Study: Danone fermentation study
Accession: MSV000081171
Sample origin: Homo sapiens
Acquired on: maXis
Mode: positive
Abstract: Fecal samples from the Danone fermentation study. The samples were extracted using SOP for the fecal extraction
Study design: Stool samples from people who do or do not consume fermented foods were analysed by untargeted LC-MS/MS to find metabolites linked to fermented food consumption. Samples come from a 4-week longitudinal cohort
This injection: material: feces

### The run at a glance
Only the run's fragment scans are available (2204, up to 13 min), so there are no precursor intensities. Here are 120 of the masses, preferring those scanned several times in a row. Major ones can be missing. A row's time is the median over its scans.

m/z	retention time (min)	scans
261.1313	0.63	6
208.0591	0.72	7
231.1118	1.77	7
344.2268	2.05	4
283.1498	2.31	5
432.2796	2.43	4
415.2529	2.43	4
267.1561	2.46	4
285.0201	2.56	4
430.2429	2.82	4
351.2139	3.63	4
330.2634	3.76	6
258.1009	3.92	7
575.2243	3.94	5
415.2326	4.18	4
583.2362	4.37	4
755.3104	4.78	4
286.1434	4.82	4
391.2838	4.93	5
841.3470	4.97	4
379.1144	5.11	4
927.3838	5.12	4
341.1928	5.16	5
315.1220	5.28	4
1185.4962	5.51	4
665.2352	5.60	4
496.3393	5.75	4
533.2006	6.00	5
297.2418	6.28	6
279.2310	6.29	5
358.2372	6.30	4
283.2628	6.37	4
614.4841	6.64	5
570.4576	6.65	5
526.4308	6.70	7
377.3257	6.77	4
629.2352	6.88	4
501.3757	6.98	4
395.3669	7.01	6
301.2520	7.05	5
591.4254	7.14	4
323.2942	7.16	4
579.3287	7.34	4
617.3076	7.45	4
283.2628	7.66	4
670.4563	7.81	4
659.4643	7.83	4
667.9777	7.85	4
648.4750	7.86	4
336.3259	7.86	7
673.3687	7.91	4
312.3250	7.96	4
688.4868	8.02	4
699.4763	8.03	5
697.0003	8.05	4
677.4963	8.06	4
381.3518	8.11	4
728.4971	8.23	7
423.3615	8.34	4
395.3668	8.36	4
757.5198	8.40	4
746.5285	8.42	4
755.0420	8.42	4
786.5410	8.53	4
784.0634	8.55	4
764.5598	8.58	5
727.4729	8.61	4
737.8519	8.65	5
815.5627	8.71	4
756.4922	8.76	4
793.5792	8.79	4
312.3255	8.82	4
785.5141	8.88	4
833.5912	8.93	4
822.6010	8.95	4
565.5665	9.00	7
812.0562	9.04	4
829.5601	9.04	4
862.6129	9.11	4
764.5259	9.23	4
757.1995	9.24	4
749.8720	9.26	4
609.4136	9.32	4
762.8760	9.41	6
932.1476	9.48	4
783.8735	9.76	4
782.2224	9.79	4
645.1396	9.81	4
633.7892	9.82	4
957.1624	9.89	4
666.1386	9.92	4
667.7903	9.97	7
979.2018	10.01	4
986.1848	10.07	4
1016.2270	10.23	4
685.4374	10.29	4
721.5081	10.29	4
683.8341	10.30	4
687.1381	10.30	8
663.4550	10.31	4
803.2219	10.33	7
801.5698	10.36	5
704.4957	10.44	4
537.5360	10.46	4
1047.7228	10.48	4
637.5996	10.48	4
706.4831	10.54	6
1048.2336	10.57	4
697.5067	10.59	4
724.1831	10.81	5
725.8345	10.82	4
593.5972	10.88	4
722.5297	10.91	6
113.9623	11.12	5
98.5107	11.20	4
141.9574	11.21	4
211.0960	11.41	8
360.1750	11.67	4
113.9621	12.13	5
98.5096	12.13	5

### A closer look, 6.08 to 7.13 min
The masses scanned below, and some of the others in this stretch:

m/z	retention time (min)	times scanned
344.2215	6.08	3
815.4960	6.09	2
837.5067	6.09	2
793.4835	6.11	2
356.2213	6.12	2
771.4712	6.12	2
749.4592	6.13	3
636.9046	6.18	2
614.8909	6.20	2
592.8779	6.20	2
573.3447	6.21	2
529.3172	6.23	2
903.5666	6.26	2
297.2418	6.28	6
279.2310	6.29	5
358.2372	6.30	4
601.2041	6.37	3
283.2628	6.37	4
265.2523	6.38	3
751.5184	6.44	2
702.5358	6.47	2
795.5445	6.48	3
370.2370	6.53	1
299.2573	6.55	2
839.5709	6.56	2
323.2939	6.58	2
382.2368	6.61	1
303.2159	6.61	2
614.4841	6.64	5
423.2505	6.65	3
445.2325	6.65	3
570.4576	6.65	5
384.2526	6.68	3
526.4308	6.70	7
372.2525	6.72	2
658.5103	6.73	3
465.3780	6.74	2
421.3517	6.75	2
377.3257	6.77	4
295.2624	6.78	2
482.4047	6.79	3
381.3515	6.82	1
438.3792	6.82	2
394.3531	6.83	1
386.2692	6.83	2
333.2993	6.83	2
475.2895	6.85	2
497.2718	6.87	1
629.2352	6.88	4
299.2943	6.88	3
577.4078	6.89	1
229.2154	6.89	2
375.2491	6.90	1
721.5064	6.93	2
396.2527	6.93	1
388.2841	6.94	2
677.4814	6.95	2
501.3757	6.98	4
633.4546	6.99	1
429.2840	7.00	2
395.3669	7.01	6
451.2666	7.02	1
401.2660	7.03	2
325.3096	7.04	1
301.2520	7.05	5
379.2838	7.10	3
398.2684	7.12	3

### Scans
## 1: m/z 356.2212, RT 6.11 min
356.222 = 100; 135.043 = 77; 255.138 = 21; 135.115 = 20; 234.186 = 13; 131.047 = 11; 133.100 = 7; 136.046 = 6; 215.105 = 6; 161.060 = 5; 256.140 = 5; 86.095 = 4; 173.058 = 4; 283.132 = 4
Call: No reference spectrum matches. Formula: undetermined. Small ions: 135.115 C10H15+, 133.100 C10H13+.

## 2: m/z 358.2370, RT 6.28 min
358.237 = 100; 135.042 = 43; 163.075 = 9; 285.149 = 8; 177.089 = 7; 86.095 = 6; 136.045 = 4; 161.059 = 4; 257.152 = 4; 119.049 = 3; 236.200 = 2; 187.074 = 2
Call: Likely formula C22H31NO3 ([M+H]+, ion C22H32NO3+). Confidence 0.93. Likely class: Benzodioxoles.
Fragment ions:
86.095 = C5H12N+
119.049 = C8H7O+
135.042 = C8H7O2+
161.059 = C10H9O2+
163.075 = C10H11O2+
177.089 = C11H13O2+
187.074 = C12H11O2+
236.200 = C15H26NO+
257.152 = C17H21O2+
358.237 = C22H32NO3+ precursor
Chance of each structure for C22H31NO3 [M+H]+:
CC(C)CNC(=O)C=CCCCCCCC=Cc1ccc2c(c1)OCO2, p=0.44
11-(1,3-benzodioxol-5-yl)-N-butan-2-ylundeca-2,10-dienamide, CCC(C)NC(=O)C=CCCCCCCC=Cc1ccc2c(c1)OCO2, p=0.03
something else, p=0.53

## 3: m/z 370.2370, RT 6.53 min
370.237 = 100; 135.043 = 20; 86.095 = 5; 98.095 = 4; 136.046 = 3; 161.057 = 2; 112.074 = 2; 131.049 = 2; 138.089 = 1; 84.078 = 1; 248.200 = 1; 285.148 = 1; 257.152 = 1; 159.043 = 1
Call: Tentatively O=C(C=CCCCCCCC=Cc1ccc2c(c1)OCO2)N1CCCCC1 (C23H31NO3, [M+H]+). Confidence 0.58. Likely class: Benzodioxoles.
Fragment ions:
86.095 = C5H12N+
98.095 = C6H12N+
112.074 = C6H10NO+
131.049 = C9H7O+
135.043 = C8H7O2+
159.043 = C10H7O2+
248.200 = C16H26NO+
257.152 = C17H21O2+
285.148 = C18H21O3+ loss of C5H11N
370.237 = C23H32NO3+ precursor
Chance of each structure for C23H31NO3 [M+H]+:
O=C(C=CCCCCCCC=Cc1ccc2c(c1)OCO2)N1CCCCC1, p=0.58
something else, p=0.42

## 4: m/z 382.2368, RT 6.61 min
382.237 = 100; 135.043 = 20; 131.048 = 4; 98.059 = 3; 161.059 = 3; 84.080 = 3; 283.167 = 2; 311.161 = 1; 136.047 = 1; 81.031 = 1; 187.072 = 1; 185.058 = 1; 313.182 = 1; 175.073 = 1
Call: Tentatively O=C(C=CC=CCCCCCCC=Cc1ccc2c(c1)OCO2)N1CCCC1 or a related isomer (C24H31NO3, [M+H]+). Confidence 0.60. Likely class: Benzodioxoles.
Fragment ions:
84.080 = C5H10N+
98.059 = C5H8NO+
131.048 = C9H7O+
135.043 = C8H7O2+
161.059 = C10H9O2+
185.058 = C12H9O2+
283.167 = C19H23O2+ loss of C5H9NO
311.161 = C20H23O3+ loss of C4H9N
382.237 = C24H32NO3+ precursor

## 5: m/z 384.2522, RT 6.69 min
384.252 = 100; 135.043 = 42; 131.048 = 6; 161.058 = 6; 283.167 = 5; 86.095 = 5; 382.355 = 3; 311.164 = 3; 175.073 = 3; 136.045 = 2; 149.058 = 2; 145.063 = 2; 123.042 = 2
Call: Formula C24H33NO3, ion [M+H]+. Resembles guineensine (CC(C)CNC(=O)C=CC=CCCCCCCC=Cc1ccc2c(c1)OCO2) but not peak for peak; possibly an isomer. Branching and double-bond position are not determined by this spectrum. (Benzodioxoles).
Fragment ions:
86.095 = C5H12N+
131.048 = C9H7O+
135.043 = C8H7O2+
145.063 = C10H9O+
149.058 = C9H9O2+
161.058 = C10H9O2+
175.073 = C11H11O2+
283.167 = C19H23O2+
384.252 = C24H34NO3+ precursor

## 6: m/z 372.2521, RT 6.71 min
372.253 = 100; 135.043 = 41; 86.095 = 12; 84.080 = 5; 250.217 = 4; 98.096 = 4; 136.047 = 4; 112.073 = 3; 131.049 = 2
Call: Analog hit: Piperolein B | O=C(CCCCCCC=Cc1ccc2c(c1)OCO2)N1CCCCC1 | [M+H]+ | delta +28.0313 | +C2H4. Formula C23H33NO3, [M+H]+. The scaffold is a hypothesis.
Fragment ions:
84.080 = C5H10N+
86.095 = C5H12N+
98.096 = C6H12N+
131.049 = C9H7O+
135.043 = C8H7O2+
372.253 = C23H34NO3+ precursor

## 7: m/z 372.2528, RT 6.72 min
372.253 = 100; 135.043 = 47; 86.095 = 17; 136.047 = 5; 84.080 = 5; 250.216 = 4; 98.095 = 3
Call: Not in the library, but it fragments like Piperolein B (O=C(CCCCCCC=Cc1ccc2c(c1)OCO2)N1CCCCC1) offset by +28.0313 = +C2H4. So [M+H]+ of C23H33NO3. The formula is firmer than the structure.
Fragment ions:
84.080 = C5H10N+
86.095 = C5H12N+
98.095 = C6H12N+
135.043 = C8H7O2+
250.216 = C16H28NO+
372.253 = C23H34NO3+ precursor

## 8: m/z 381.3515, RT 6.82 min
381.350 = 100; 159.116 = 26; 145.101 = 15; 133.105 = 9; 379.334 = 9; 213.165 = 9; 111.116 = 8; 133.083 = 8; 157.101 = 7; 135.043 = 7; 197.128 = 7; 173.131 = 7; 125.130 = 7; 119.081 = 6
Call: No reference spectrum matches. Formula: undetermined. Small ions: 173.131 C13H17+, 159.116 C12H15+, 157.101 C12H13+, 145.101 C11H13+, 111.116 C8H15+.

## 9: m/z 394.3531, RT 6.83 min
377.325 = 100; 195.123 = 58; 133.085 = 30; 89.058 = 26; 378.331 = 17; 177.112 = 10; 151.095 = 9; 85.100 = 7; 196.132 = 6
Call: Likely formula C21H44O5 ([M+NH4]+, ion C21H48NO5+). Confidence 0.88. Likely class: Organooxygen compounds. This scan alone may not settle the call.
Fragment ions:
85.100 = C6H13+
151.095 = C6H15O4+
377.325 = C21H45O5+ loss of NH3
Chance of each structure for C21H44O5 [M+NH4]+:
2-[2-[2-(2-tridecoxyethoxy)ethoxy]ethoxy]ethanol, CCCCCCCCCCCCCOCCOCCOCCOCCO, p=0.19
2-[2-[2-[2-(11-methyldodecoxy)ethoxy]ethoxy]ethoxy]ethanol, CC(C)CCCCCCCCCCOCCOCCOCCOCCO, p=0.08
CCCCCCCCCC(C)CCOCCOCCOCCOCCO (in silico), p=0.03
something else, p=0.70

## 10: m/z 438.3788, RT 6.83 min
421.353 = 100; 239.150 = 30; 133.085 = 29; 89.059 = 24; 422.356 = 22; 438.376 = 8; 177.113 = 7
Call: Tentative composition C23H52NO6+. This scan alone may not settle the call.

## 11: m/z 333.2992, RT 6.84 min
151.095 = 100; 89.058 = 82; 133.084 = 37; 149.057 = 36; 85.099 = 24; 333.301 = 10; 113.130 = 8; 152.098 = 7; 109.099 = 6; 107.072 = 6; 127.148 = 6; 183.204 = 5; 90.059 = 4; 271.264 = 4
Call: Likely formula C19H40O4 ([M+H]+, ion C19H41O4+). This scan alone may not settle the call. Confidence 0.91.
Fragment ions:
151.095 = C6H15O4+
333.301 = C19H41O4+ precursor
Chance of each structure for C19H40O4 [M+H]+:
2-[2-(2-tridecoxyethoxy)ethoxy]ethanol, CCCCCCCCCCCCCOCCOCCOCCO, p=0.34
2-[2-(2-tridecan-5-yloxyethoxy)ethoxy]ethanol, CCCCCCCCC(CCCC)OCCOCCOCCO, p=0.06
2-[2-(2-tridecan-6-yloxyethoxy)ethoxy]ethanol, CCCCCCCC(CCCCC)OCCOCCOCCO, p=0.05
2-[2-[2-(2-pentyloctoxy)ethoxy]ethoxy]ethanol, CCCCCCC(CCCCC)COCCOCCOCCO, p=0.04
something else, p=0.51

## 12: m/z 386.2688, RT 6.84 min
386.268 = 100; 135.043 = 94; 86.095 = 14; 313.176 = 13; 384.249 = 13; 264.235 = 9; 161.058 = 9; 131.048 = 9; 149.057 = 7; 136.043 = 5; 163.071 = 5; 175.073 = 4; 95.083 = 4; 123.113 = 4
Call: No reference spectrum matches. Candidate ion formulas, none certain: C24H36NO3+ 0.63. If right, neutral C24H35NO3, [M+H]+. Assuming C24H36NO3+: assigned ions: 313.176 C20H25O3+, 175.073 C11H11O2+, 161.058 C10H9O2+, 135.043 C8H7O2+, 131.048 C9H7O+.

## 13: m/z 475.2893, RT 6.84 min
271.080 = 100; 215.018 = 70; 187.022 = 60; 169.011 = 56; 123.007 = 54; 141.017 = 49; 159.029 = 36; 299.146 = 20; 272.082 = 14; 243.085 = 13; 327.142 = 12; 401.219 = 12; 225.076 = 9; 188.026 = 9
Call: Likely formula C24H42O9 ([M+H]+, ion C24H43O9+). Confidence 0.97. Likely class: Carboxylic acids and derivatives.
Fragment ions:
141.017 = C6H5O4+
169.011 = C7H5O5+
187.022 = C7H7O6+
215.018 = C8H7O7+
243.085 = C11H15O6+
299.146 = C15H23O6+
Chance of each structure for C24H42O9 [M+H]+:
CCCCOC(=O)CC(C(=O)OCCCC)C(C(=O)OCCCC)C(O)C(=O)OCCCC (in silico), p=0.15
something else, p=0.85

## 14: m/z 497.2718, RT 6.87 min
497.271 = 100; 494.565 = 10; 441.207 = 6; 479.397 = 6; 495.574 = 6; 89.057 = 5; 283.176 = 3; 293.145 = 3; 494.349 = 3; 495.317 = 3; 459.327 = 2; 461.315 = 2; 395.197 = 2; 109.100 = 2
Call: Elutes with scan 13, and together they fit one molecule, C24H42O9, as [M+H]+ there and [M+Na]+ here. The ion is then C24H42NaO9+.

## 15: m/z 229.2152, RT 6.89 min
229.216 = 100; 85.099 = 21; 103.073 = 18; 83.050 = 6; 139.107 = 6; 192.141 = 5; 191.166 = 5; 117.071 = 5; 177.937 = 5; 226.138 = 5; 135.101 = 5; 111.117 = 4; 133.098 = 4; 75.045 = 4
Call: Likely formula C14H28O2 ([M+H]+, ion C14H29O2+).

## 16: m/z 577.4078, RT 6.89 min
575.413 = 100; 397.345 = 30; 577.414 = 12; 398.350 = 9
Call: Tentative composition C34H57O7+. This scan alone may not settle the call. Some main peaks are unassigned, so the spectrum may be mixed.

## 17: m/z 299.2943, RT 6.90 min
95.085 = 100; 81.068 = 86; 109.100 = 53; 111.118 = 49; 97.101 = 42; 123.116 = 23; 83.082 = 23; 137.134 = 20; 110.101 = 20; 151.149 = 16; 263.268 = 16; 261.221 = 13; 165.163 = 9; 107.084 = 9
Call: Ion formula C19H39O2+; adduct and structure open. This scan alone may not settle the call.

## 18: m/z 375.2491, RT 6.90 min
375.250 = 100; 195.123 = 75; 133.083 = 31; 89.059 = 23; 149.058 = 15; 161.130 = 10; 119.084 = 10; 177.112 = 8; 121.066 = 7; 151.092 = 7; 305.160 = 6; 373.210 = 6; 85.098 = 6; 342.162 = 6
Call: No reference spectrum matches. Formula: undetermined. Small ions: 89.059 C4H9O2+. Commonly read as 89.059 (polyethylene glycol unit), though other structures fit.

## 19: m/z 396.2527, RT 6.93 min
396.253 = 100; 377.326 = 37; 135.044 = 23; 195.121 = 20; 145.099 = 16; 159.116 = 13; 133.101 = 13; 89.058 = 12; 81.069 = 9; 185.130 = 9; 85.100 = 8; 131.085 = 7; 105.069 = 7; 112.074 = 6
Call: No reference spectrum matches. Formula: undetermined. Small ions: 159.116 C12H15+, 133.101 C10H13+, 131.085 C10H11+, 105.069 C8H9+, 89.058 C4H9O2+, 81.069 C6H9+. Commonly read as 89.058 (polyethylene glycol unit), though other structures fit.

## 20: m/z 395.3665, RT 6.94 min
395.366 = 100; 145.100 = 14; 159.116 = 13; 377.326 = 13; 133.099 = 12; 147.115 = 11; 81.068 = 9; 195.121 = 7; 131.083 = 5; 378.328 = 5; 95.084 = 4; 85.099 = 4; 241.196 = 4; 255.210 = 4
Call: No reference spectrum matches. Formula: undetermined. Small ions: 159.116 C12H15+, 145.100 C11H13+, 133.099 C10H13+, 95.084 C7H11+, 81.068 C6H9+.

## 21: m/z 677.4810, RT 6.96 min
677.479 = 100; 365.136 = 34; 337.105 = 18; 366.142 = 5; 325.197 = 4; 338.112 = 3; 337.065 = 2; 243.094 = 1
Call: Tentative composition C34H70NaO11+. Another ion of the same compound would help confirm this.

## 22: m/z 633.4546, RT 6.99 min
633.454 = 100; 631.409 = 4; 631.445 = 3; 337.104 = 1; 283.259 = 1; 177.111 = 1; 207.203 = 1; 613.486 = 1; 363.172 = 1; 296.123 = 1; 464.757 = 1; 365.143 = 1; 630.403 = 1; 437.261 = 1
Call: Tentative composition C32H66NaO10+. Another ion of the same compound would help confirm this.

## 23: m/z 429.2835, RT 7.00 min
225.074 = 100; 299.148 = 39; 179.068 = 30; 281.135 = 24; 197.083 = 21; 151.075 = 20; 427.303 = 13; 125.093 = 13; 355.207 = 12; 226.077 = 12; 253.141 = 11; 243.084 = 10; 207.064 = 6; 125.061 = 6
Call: Likely formula C23H40O7 ([M+H]+, ion C23H41O7+). Confidence 0.86.
Fragment ions:
151.075 = C9H11O2+
207.064 = C11H11O4+
225.074 = C11H13O5+
243.084 = C11H15O6+
253.141 = C14H21O4+
299.148 = C15H23O6+
355.207 = C19H31O6+ loss of C4H10O

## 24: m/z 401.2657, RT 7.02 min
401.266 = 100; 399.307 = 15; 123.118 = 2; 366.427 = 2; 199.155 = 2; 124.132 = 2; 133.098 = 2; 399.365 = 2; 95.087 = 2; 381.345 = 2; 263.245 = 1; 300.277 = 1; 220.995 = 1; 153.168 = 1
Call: Tentative composition C23H38NaO4+. Another ion of the same compound would help confirm this.

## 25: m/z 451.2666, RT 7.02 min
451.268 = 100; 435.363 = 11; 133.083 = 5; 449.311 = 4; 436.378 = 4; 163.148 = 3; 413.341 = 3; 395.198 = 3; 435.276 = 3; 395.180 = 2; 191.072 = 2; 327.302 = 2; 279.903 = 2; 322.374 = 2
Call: Appears at about the same time as scan 23, and together they fit one molecule, C23H40O7, as [M+H]+ there and [M+Na]+ here. From this scan alone: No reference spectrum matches. Formula: undetermined. Small ions: 163.148 C12H19+.

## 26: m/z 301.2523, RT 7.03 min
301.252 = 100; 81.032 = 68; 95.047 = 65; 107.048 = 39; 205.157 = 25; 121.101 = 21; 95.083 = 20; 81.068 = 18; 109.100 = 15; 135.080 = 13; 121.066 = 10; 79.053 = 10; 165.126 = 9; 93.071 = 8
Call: Ion formula C21H33O+; adduct and structure open. Confidence 0.98.
Fragment ions:
79.053 = C6H7+
81.032 = C5H5O+
81.068 = C6H9+
107.048 = C7H7O+
109.100 = C8H13+
121.101 = C9H13+
135.080 = C9H11O+
165.126 = C11H17O+
205.157 = C14H21O+ loss of C7H12
301.252 = C21H33O+ precursor
Chance of each structure for C21H32O [M+H]+:
2-[(1E,8Z,11Z)-heptadeca-1,8,11-trienyl]furan, CCCCCC=CCC=CCCCCCC=Cc1ccco1, p=0.19
something else, p=0.81

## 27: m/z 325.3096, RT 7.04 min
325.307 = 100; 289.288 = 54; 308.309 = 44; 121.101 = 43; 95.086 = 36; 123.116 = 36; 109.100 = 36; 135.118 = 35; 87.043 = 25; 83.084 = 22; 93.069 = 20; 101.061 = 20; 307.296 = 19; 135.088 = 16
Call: Ion formula C21H41O2+; adduct and structure open.

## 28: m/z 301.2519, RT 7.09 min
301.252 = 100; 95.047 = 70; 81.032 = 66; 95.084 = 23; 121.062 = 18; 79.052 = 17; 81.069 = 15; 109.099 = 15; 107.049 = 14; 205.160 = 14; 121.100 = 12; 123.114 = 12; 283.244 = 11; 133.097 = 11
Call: Tentative composition C21H33O+. This scan alone may not settle the call.

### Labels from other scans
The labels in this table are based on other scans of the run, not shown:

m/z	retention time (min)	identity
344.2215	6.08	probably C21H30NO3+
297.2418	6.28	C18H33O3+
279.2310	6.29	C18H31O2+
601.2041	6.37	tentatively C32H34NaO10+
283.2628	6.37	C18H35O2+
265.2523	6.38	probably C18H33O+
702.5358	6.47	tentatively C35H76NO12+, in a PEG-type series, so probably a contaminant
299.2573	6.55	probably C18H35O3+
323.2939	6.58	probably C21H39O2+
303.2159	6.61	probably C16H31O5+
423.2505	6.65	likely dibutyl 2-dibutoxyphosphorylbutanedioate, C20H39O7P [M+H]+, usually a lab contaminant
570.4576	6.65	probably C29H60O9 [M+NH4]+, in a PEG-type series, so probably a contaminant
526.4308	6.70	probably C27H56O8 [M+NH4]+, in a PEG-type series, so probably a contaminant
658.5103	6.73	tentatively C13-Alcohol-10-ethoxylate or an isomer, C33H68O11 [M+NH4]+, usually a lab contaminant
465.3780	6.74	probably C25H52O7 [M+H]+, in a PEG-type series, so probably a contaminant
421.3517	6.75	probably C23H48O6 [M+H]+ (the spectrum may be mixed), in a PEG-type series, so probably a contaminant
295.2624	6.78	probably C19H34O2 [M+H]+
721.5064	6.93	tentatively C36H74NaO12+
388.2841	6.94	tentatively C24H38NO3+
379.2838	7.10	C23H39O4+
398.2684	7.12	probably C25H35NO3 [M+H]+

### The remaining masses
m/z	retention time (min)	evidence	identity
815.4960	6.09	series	likely a PEG-type polymer or detergent, one of a series with steps of C2H4O
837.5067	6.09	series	likely a PEG-type polymer or detergent, one of a series with steps of C2H4O
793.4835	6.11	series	likely a PEG-type polymer or detergent, one of a series with steps of C2H4O
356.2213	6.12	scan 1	unlabelled
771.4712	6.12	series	likely a PEG-type polymer or detergent, one of a series with steps of C2H4O
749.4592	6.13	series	likely a PEG-type polymer or detergent, one of a series with steps of C2H4O
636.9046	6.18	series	likely a PEG-type polymer or detergent, one of a series with steps of C2H4O
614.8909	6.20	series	likely a PEG-type polymer or detergent, one of a series with steps of C2H4O
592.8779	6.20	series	likely a PEG-type polymer or detergent, one of a series with steps of C2H4O
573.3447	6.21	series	likely a PEG-type polymer or detergent, one of a series with steps of C2H4O
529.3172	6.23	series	likely a PEG-type polymer or detergent, one of a series with steps of C2H4O
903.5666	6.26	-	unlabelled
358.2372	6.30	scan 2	probably C22H31NO3 [M+H]+
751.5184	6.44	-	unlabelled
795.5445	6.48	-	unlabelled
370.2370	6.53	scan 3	tentatively O=C(C=CCCCCCCC=Cc1ccc2c(c1)OCO2)N1CCCCC1, C23H31NO3 [M+H]+
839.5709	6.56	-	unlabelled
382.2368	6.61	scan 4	tentatively O=C(C=CC=CCCCCCCC=Cc1ccc2c(c1)OCO2)N1CCCC1 or an isomer, C24H31NO3 [M+H]+
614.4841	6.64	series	likely a PEG-type polymer or detergent, one of a series with steps of C2H4O
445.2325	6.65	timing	probably [M+Na]+ of the molecule that gives 423.2505 (likely dibutyl 2-dibutoxyphosphorylbutanedioate), usually a lab contaminant
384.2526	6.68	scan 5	tentatively guineensine or an isomer, C24H33NO3 [M+H]+
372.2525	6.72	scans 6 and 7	probably C23H33NO3 [M+H]+
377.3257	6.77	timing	probably [M+H]+ of the molecule that gives 394.3531 (C21H44O5), in a PEG-type series, so probably a contaminant
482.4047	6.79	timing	probably [M+NH4]+ of the molecule that gives 465.3780 (C25H52O7), in a PEG-type series, so probably a contaminant
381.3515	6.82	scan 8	unlabelled
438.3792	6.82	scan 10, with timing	probably [M+NH4]+ of the molecule that gives 421.3517 (C23H48O6), in a PEG-type series, so probably a contaminant
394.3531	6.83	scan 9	probably C21H44O5 [M+NH4]+, in a PEG-type series, so probably a contaminant
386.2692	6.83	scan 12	unlabelled
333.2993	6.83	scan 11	probably C19H40O4 [M+H]+, in a PEG-type series, so probably a contaminant
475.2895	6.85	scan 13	probably C24H42O9 [M+H]+
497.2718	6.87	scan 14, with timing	probably [M+Na]+ of the molecule that gives 475.2895 (C24H42O9)
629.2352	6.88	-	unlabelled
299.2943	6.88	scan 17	probably C19H39O2+
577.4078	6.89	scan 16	tentatively C34H57O7+ (the spectrum may be mixed)
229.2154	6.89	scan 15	probably C14H28O2 [M+H]+
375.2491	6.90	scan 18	unlabelled
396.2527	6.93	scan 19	unlabelled
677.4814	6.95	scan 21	tentatively C34H70NaO11+
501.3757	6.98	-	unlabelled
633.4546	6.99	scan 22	tentatively C32H66NaO10+
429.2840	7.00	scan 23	probably C23H40O7 [M+H]+
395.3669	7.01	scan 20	unlabelled
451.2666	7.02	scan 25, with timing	probably [M+Na]+ of the molecule that gives 429.2840 (C23H40O7)
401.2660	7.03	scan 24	tentatively C23H38NaO4+
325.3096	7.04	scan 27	probably C21H41O2+
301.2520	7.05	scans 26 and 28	C21H33O+

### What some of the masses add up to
- At 6.65 min, 2 masses probably come from one molecule, likely dibutyl 2-dibutoxyphosphorylbutanedioate (C20H39O7P), usually a lab contaminant: 423.2505 [M+H]+ and 445.2325 [M+Na]+.
- At 6.74 min, 2 masses probably come from one molecule, C25H52O7, in a PEG-type series, so probably a contaminant: 465.3780 [M+H]+ and 482.4047 [M+NH4]+.
- At 6.75 min, 2 masses probably come from one molecule, C23H48O6, in a PEG-type series, so probably a contaminant: 421.3517 [M+H]+ and 438.3792 [M+NH4]+.
- At 6.83 min, 2 masses probably come from one molecule, C21H44O5, in a PEG-type series, so probably a contaminant: 394.3531 [M+NH4]+ and 377.3257 [M+H]+.
- At 6.85 min, 2 masses probably come from one molecule, C24H42O9: 475.2895 [M+H]+ and 497.2718 [M+Na]+.
- At 7.00 min, 2 masses probably come from one molecule, C23H40O7: 429.2840 [M+H]+ and 451.2666 [M+Na]+.